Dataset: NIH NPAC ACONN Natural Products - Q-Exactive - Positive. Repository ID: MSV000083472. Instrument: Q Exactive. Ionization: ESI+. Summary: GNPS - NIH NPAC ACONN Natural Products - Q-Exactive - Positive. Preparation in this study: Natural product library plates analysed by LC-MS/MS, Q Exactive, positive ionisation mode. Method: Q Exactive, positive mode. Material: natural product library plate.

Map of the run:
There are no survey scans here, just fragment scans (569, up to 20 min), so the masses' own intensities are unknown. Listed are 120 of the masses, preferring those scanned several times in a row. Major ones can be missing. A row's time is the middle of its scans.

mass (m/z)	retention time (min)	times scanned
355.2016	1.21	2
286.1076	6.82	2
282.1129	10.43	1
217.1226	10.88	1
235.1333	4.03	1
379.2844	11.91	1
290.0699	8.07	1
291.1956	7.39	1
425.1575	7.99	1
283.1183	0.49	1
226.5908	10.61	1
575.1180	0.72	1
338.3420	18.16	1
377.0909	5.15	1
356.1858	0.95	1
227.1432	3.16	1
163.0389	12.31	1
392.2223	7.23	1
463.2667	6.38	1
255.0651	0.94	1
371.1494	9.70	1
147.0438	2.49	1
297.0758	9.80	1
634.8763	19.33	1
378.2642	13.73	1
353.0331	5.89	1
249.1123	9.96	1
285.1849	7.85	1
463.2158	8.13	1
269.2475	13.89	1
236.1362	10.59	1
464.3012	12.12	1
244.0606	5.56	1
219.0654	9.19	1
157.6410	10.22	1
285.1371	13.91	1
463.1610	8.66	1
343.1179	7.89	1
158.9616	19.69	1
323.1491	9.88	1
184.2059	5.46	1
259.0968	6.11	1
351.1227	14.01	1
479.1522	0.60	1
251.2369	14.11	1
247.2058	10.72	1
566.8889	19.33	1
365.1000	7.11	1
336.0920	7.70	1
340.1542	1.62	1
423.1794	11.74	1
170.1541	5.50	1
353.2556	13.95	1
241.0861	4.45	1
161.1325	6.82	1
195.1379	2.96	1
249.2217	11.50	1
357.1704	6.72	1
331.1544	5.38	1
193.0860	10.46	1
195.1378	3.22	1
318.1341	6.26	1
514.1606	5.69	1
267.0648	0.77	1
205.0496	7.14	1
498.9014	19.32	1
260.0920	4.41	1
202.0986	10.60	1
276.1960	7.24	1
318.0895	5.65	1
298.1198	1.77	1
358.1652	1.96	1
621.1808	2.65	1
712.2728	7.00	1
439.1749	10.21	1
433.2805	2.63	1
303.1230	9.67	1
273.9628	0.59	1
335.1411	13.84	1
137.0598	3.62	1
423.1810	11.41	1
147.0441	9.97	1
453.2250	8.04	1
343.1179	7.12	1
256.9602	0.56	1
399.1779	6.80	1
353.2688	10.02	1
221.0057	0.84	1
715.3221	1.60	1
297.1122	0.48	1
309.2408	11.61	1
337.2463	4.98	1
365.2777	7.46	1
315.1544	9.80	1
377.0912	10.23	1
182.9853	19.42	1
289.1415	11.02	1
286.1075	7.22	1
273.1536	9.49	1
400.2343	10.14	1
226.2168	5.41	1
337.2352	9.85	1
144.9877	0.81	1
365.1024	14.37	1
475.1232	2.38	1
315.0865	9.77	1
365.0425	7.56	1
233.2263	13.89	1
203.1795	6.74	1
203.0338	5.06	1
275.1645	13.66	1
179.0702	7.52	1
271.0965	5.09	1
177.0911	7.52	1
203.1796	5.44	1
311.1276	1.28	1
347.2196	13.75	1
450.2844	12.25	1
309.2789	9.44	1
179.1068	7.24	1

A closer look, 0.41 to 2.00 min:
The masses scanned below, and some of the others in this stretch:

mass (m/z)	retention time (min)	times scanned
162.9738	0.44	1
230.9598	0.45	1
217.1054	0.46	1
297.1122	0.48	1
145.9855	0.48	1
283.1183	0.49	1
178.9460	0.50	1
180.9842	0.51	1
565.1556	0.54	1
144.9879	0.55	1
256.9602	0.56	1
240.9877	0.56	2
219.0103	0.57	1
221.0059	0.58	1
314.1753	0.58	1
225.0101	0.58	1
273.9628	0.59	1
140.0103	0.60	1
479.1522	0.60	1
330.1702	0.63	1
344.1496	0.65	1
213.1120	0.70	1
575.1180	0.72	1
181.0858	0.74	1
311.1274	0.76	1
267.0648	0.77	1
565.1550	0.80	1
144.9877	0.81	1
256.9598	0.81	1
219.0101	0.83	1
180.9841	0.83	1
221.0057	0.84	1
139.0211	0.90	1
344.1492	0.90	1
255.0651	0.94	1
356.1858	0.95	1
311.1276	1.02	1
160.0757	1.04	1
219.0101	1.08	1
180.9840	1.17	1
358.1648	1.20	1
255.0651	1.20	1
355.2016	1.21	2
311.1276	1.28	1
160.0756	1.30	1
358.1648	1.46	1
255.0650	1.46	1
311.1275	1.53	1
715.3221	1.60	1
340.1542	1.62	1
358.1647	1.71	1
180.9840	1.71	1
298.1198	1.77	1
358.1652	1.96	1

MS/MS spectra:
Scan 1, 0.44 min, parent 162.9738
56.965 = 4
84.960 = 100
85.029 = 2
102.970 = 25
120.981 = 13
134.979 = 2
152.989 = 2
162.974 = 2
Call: Likely inorganic or metal-containing ion.

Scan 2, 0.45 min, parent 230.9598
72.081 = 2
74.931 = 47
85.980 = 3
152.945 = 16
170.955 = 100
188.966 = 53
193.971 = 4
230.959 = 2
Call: Likely inorganic or metal-containing ion.

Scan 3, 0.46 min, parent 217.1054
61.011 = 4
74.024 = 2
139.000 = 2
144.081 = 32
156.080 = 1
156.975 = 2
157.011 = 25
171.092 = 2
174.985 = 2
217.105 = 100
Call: Formula: undetermined. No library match.

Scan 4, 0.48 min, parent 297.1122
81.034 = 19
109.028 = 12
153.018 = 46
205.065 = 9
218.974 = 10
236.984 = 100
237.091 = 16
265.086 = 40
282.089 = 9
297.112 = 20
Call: Composition C18H17O4+; not identified further.
Peaks: 81.034 C5H5O+; 109.028 C6H5O2+; 153.018 C7H5O4+; 205.065 C15H9O+; 237.091 C16H13O2+; 265.086 C17H13O3+; 297.112 precursor

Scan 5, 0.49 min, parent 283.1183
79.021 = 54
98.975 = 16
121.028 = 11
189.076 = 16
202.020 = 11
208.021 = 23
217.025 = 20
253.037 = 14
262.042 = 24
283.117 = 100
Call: Formula: undetermined. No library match.

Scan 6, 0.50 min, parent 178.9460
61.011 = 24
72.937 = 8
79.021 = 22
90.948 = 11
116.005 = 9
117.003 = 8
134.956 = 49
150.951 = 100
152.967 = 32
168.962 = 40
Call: Likely inorganic or metal-containing ion.

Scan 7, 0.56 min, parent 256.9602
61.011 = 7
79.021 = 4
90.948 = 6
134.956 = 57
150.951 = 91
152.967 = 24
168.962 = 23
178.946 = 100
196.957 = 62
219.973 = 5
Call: Likely inorganic or metal-containing ion.

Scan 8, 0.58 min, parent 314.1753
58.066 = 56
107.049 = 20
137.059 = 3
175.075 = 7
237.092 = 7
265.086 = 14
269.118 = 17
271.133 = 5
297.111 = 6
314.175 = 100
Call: Putatively Lotusine (C19H24NO3, [M]+): COc1cc2c(cc1O)CC[N+](C)(C)C2Cc1ccc(O)cc1 Could also be Magnocurarine (COc1cc2c(cc1O)C(Cc1ccc(O)cc1)[N+](C)(C)CC2). Class: Organoheterocyclic compounds / Isoquinolines and derivatives.
Peaks: 58.066 C3H8N+; 107.049 C7H7O+; 137.059 C8H9O2+; 175.075 C11H11O2+; 237.092 C16H13O2+; 269.118 C17H17O3+; 271.133 C17H19O3+; 314.175 precursor

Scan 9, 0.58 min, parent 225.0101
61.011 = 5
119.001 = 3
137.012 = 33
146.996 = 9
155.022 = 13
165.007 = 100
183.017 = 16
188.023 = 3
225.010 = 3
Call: Tentative composition C7H10KN2O2S+.
Peaks: 61.011 C2H5S+; 137.012 C4H6KN2O+; 146.996 C5H4KN2O+; 155.022 C4H8KN2O2+; 165.007 C5H6KN2O2+; 225.010 precursor

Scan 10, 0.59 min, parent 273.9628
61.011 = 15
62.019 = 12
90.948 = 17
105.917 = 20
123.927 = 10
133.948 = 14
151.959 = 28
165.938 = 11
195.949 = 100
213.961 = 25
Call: Likely inorganic or metal-containing ion.

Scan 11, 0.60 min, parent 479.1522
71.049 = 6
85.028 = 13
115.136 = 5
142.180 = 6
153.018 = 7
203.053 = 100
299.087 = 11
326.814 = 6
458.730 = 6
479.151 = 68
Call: Composition C21H28NaO11+; not identified further.
Peaks: 71.049 C4H7O+; 85.028 C4H5O2+; 153.018 C7H5O4+; 203.053 C6H12NaO6+; 479.151 precursor

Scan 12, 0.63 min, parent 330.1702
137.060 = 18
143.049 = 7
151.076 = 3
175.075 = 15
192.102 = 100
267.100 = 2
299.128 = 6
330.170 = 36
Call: Putatively Reticuline (C19H23NO4, [M+H]+): COc1ccc(CC2c3cc(O)c(OC)cc3CCN2C)cc1O Isomers are not excluded.
Peaks: 137.060 C8H9O2+; 143.049 C10H7O+; 151.076 C9H11O2+; 175.075 C11H11O2+; 192.102 C11H14NO2+; 299.128 C18H19O4+; 330.170 precursor

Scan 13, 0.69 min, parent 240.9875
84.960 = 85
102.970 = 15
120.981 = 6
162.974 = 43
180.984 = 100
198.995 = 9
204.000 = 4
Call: Likely inorganic or metal-containing ion. A better scan would help confirm this.

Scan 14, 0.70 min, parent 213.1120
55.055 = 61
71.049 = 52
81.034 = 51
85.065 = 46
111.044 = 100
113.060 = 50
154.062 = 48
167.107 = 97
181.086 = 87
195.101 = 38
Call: Likely formula C11H16O4 ([M+H]+, ion C11H17O4+).
Ranked candidates for C11H16O4 [M+H]+: 4-methoxy-2-pentanoyl-2,3-dihydropyran-6-one, CCCCC(=O)C1CC(OC)=CC(=O)O1 0.14; 3-methoxy-2-(2-oxohexyl)-2H-furan-5-one, CCCCC(=O)CC1OC(=O)C=C1OC 0.03; other 0.83
Peaks: 55.055 C4H7+; 71.049 C4H7O+; 81.034 C5H5O+; 85.065 C5H9O+; 111.044 C6H7O2+; 113.060 C6H9O2+; 154.062 C8H10O3+•; 167.107 C10H15O2+; 181.086 C10H13O3+; 195.101 C11H15O3+

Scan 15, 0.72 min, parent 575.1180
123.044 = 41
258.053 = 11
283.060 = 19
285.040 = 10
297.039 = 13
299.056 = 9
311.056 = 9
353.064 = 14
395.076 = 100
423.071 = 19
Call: [M+H]+ of C30H22O12; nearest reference O1c2cc(O)cc(O)c2C2(C(=O)Oc3cc(O)c4c(c32)OC(c2ccc(O)c(O)c2)C(O)C4)C1c1ccc(O)c(O)c1, or a close isomer. Belongs to Phenylpropanoids and polyketides / 2-arylbenzofuran flavonoids.
Peaks: 123.044 C7H7O2+; 258.053 C14H10O5+•; 285.040 C15H9O6+; 297.039 C16H9O6+; 299.056 C16H11O6+; 395.076 C21H15O8+; 423.071 C22H15O9+

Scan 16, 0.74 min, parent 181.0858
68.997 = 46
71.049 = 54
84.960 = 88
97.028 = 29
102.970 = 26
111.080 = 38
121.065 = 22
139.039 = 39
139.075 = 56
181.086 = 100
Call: Composition C10H13O3+; not identified further.
Peaks: 68.997 C3HO2+; 71.049 C4H7O+; 97.028 C5H5O2+; 111.080 C7H11O+; 121.065 C8H9O+; 139.039 C7H7O3+; 139.075 C8H11O2+; 181.086 precursor

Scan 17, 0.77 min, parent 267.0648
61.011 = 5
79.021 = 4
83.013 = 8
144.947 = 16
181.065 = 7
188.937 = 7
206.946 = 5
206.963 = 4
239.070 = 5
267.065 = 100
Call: Tentative composition C16H11O4+.

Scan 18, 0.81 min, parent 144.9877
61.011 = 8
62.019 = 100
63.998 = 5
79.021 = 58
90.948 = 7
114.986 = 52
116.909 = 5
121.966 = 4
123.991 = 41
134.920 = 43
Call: Likely inorganic or metal-containing ion. A better scan would help confirm this.

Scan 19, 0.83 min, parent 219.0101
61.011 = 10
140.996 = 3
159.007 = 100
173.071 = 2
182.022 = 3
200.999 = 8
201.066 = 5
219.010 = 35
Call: Ranked ion formulas (unconfirmed): C6H8ClN4OS+, score 0.76; C5H8N4O2PS+, score 0.19. Top candidate: [M+H]+ of C6H7ClN4OS. Under C6H8ClN4OS+: fragments: 200.999 C6H6ClN4S+, 159.007 C4H4ClN4O+, 61.011 C2H5S+. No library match.

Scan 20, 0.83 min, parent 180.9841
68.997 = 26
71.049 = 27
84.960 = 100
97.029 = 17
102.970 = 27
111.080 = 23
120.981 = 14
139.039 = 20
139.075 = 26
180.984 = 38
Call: Probably not a sample metabolite as such: calcium adduct ion, CaC3H9O4S+.

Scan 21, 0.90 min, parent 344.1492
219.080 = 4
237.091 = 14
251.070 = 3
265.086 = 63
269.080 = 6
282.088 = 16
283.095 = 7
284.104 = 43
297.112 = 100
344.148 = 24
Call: Composition C19H22NO5+; not identified further. Class: Aporphines.
Peaks: 219.080 C16H11O+; 237.091 C16H13O2+; 265.086 C17H13O3+; 269.080 C16H13O4+; 282.088 C17H14O4+•; 284.104 C17H16O4+•; 297.112 C18H17O4+; 344.148 precursor

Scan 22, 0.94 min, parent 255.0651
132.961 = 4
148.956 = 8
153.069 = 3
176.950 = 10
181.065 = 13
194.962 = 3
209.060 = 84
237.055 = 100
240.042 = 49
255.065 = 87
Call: Likely formula C15H10O4 ([M+H]+, ion C15H11O4+).
Ranked candidates for C15H10O4 [M+H]+: 1-Hydroxy-2-methoxyanthraquinone, COc1ccc2c(c1O)C(=O)c1ccccc1C2=O 0.14; 2-Hydroxy-1-methoxy anthraquinone, COc1c(O)ccc2c1C(=O)c1ccccc1C2=O 0.10; 5-hydroxy-9-methoxyanthracene-1,4-dione, COc1c2c(cc3c(O)cccc13)C(=O)C=CC2=O 0.03; other 0.73
Peaks: 181.065 C13H9O+; 209.060 C14H9O2+; 237.055 C15H9O3+; 240.042 C14H8O4+•; 255.065 precursor

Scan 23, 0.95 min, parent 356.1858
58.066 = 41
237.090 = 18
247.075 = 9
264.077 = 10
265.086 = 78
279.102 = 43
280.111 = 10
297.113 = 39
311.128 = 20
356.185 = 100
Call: Composition C21H26NO4+; not identified further.
Peaks: 58.066 C3H8N+; 279.102 C18H15O3+; 297.113 C18H17O4+; 311.128 C19H19O4+; 356.185 precursor

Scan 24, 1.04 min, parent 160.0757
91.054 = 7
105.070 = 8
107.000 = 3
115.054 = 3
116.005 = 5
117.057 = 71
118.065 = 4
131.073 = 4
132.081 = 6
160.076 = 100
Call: Likely formula C10H9NO ([M+H]+, ion C10H10NO+).
Peaks: 91.054 C7H7+; 105.070 C8H9+; 117.057 C8H7N+•; 118.065 C8H8N+; 132.081 C9H10N+; 160.076 precursor

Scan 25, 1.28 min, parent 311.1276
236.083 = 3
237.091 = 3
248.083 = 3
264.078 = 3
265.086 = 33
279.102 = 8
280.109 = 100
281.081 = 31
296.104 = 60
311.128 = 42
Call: Level 3: related to the [M+H-H2O]+ ion of 12a-HYDROXY-5-DEOXYDEHYDROMUNDUSERONE, COc1ccc2c(c1)OC1(O)COc3cc(OC)c(OC)cc3C1=C2, with +H2 -O (-13.9793 Da). Ion formula C19H19O4+. The formula is firmer than the structure.
Peaks: 237.091 C16H13O2+; 265.086 C17H13O3+; 279.102 C18H15O3+; 280.109 C18H16O3+•; 281.081 C17H13O4+; 296.104 C18H16O4+•; 311.128 precursor

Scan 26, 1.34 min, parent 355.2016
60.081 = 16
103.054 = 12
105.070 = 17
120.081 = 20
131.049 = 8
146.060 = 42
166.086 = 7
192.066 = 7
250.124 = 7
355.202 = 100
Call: Composition C21H27N2O3+; not identified further. Class: Carboxylic acids and derivatives.
Peaks: 60.081 C3H10N+; 103.054 C8H7+; 105.070 C8H9+; 120.081 C8H10N+; 131.049 C9H7O+; 146.060 C9H8NO+; 166.086 C9H12NO2+; 192.066 C10H10NO3+; 355.202 precursor

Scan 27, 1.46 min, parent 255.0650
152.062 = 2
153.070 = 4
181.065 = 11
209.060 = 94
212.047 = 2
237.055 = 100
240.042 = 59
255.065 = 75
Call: Likely formula C15H10O4 ([M+H]+, ion C15H11O4+).
Ranked candidates for C15H10O4 [M+H]+: 1-Hydroxy-2-methoxyanthraquinone, COc1ccc2c(c1O)C(=O)c1ccccc1C2=O 0.15; 2-Hydroxy-1-methoxy anthraquinone, COc1c(O)ccc2c1C(=O)c1ccccc1C2=O 0.10; 5-hydroxy-9-methoxyanthracene-1,4-dione, COc1c2c(cc3c(O)cccc13)C(=O)C=CC2=O 0.03; other 0.72
Peaks: 181.065 C13H9O+; 209.060 C14H9O2+; 237.055 C15H9O3+; 240.042 C14H8O4+•; 255.065 precursor

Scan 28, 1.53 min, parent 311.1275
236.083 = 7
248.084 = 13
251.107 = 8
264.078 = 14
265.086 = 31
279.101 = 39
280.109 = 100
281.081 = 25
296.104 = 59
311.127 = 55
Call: Composition C19H19O4+; not identified further.
Peaks: 248.084 C17H12O2+•; 251.107 C17H15O2+; 264.078 C17H12O3+•; 265.086 C17H13O3+; 279.101 C18H15O3+; 280.109 C18H16O3+•; 281.081 C17H13O4+; 296.104 C18H16O4+•; 311.127 precursor

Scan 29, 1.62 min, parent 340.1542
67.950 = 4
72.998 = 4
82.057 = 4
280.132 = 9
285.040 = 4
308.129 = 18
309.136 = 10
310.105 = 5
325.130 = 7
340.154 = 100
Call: Composition C20H22NO4+; not identified further.

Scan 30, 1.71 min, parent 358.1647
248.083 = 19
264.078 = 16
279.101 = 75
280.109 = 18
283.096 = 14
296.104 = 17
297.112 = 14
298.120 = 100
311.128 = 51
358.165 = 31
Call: Composition C20H24NO5+; not identified further. Class: Aporphines.
Peaks: 248.083 C17H12O2+•; 264.078 C17H12O3+•; 279.101 C18H15O3+; 280.109 C18H16O3+•; 283.096 C17H15O4+; 296.104 C18H16O4+•; 297.112 C18H17O4+; 298.120 C18H18O4+•; 311.128 C19H19O4+; 358.165 precursor

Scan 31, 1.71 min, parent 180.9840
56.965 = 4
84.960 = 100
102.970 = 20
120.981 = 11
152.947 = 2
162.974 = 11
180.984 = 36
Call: Likely inorganic or metal-containing ion.

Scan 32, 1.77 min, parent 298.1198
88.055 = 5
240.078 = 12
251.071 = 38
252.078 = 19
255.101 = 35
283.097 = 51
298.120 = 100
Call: Losses from the precursor: C2H6O to 252.078. Ranked ion formulas (unconfirmed): C14H21NO4P+, score 0.11. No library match.

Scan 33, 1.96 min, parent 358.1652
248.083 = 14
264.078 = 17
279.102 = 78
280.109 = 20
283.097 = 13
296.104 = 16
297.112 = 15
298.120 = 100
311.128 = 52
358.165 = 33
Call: Composition C20H24NO5+; not identified further.
Peaks: 248.083 C17H12O2+•; 264.078 C17H12O3+•; 279.102 C18H15O3+; 280.109 C18H16O3+•; 283.097 C17H15O4+; 296.104 C18H16O4+•; 297.112 C18H17O4+; 298.120 C18H18O4+•; 311.128 C19H19O4+; 358.165 precursor

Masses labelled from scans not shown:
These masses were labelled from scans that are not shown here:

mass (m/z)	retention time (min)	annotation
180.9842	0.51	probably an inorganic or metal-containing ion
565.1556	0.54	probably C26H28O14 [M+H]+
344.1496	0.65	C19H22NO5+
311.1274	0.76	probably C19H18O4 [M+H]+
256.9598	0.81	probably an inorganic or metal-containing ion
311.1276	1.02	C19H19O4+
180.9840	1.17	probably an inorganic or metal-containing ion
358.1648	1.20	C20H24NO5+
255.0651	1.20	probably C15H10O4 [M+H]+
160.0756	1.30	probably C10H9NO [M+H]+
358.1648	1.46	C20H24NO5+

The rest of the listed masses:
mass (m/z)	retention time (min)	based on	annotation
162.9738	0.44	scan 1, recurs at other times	probably an inorganic or metal-containing ion (perhaps background, or a peak's tail)
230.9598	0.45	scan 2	probably an inorganic or metal-containing ion
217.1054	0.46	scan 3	unknown
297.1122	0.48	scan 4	C18H17O4+
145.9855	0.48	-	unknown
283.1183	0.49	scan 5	unknown
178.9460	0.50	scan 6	probably an inorganic or metal-containing ion
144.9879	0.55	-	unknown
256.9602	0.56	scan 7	probably an inorganic or metal-containing ion
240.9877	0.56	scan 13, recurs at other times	probably an inorganic or metal-containing ion (perhaps background, or a peak's tail)
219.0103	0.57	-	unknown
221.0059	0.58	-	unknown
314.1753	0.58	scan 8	putatively Lotusine or an isomer, C19H24NO3 [M]+
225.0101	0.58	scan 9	tentatively C7H10KN2O2S+
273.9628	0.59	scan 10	probably an inorganic or metal-containing ion
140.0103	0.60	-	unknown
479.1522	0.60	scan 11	C21H28NaO11+
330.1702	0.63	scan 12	putatively Reticuline, C19H23NO4 [M+H]+
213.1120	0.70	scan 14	probably C11H16O4 [M+H]+
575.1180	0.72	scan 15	tentatively O=C1Oc2cc(O)c3c(c2C12c1c(O)cc(O)cc1OC2c1ccc(O)c(O)c1)OC(c1ccc(O)c(O)c1)C(O)C3 or an isomer, C30H22O12 [M+H]+
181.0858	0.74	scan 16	C10H13O3+
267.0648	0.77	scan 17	tentatively C16H11O4+
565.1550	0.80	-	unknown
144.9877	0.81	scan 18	probably an inorganic or metal-containing ion
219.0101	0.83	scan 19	unknown
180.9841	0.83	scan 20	probably a calcium adduct ion
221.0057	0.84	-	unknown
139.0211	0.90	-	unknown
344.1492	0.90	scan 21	C19H22NO5+
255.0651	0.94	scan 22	probably C15H10O4 [M+H]+
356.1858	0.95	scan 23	C21H26NO4+
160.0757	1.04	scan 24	probably C10H9NO [M+H]+
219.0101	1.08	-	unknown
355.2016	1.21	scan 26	C21H27N2O3+
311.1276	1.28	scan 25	C19H19O4+
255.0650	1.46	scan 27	probably C15H10O4 [M+H]+
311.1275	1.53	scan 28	C19H19O4+
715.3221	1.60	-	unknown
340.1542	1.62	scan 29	probably C20H22NO4+
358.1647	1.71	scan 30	C20H24NO5+
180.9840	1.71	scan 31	probably an inorganic or metal-containing ion
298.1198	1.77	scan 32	unknown
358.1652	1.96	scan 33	C20H24NO5+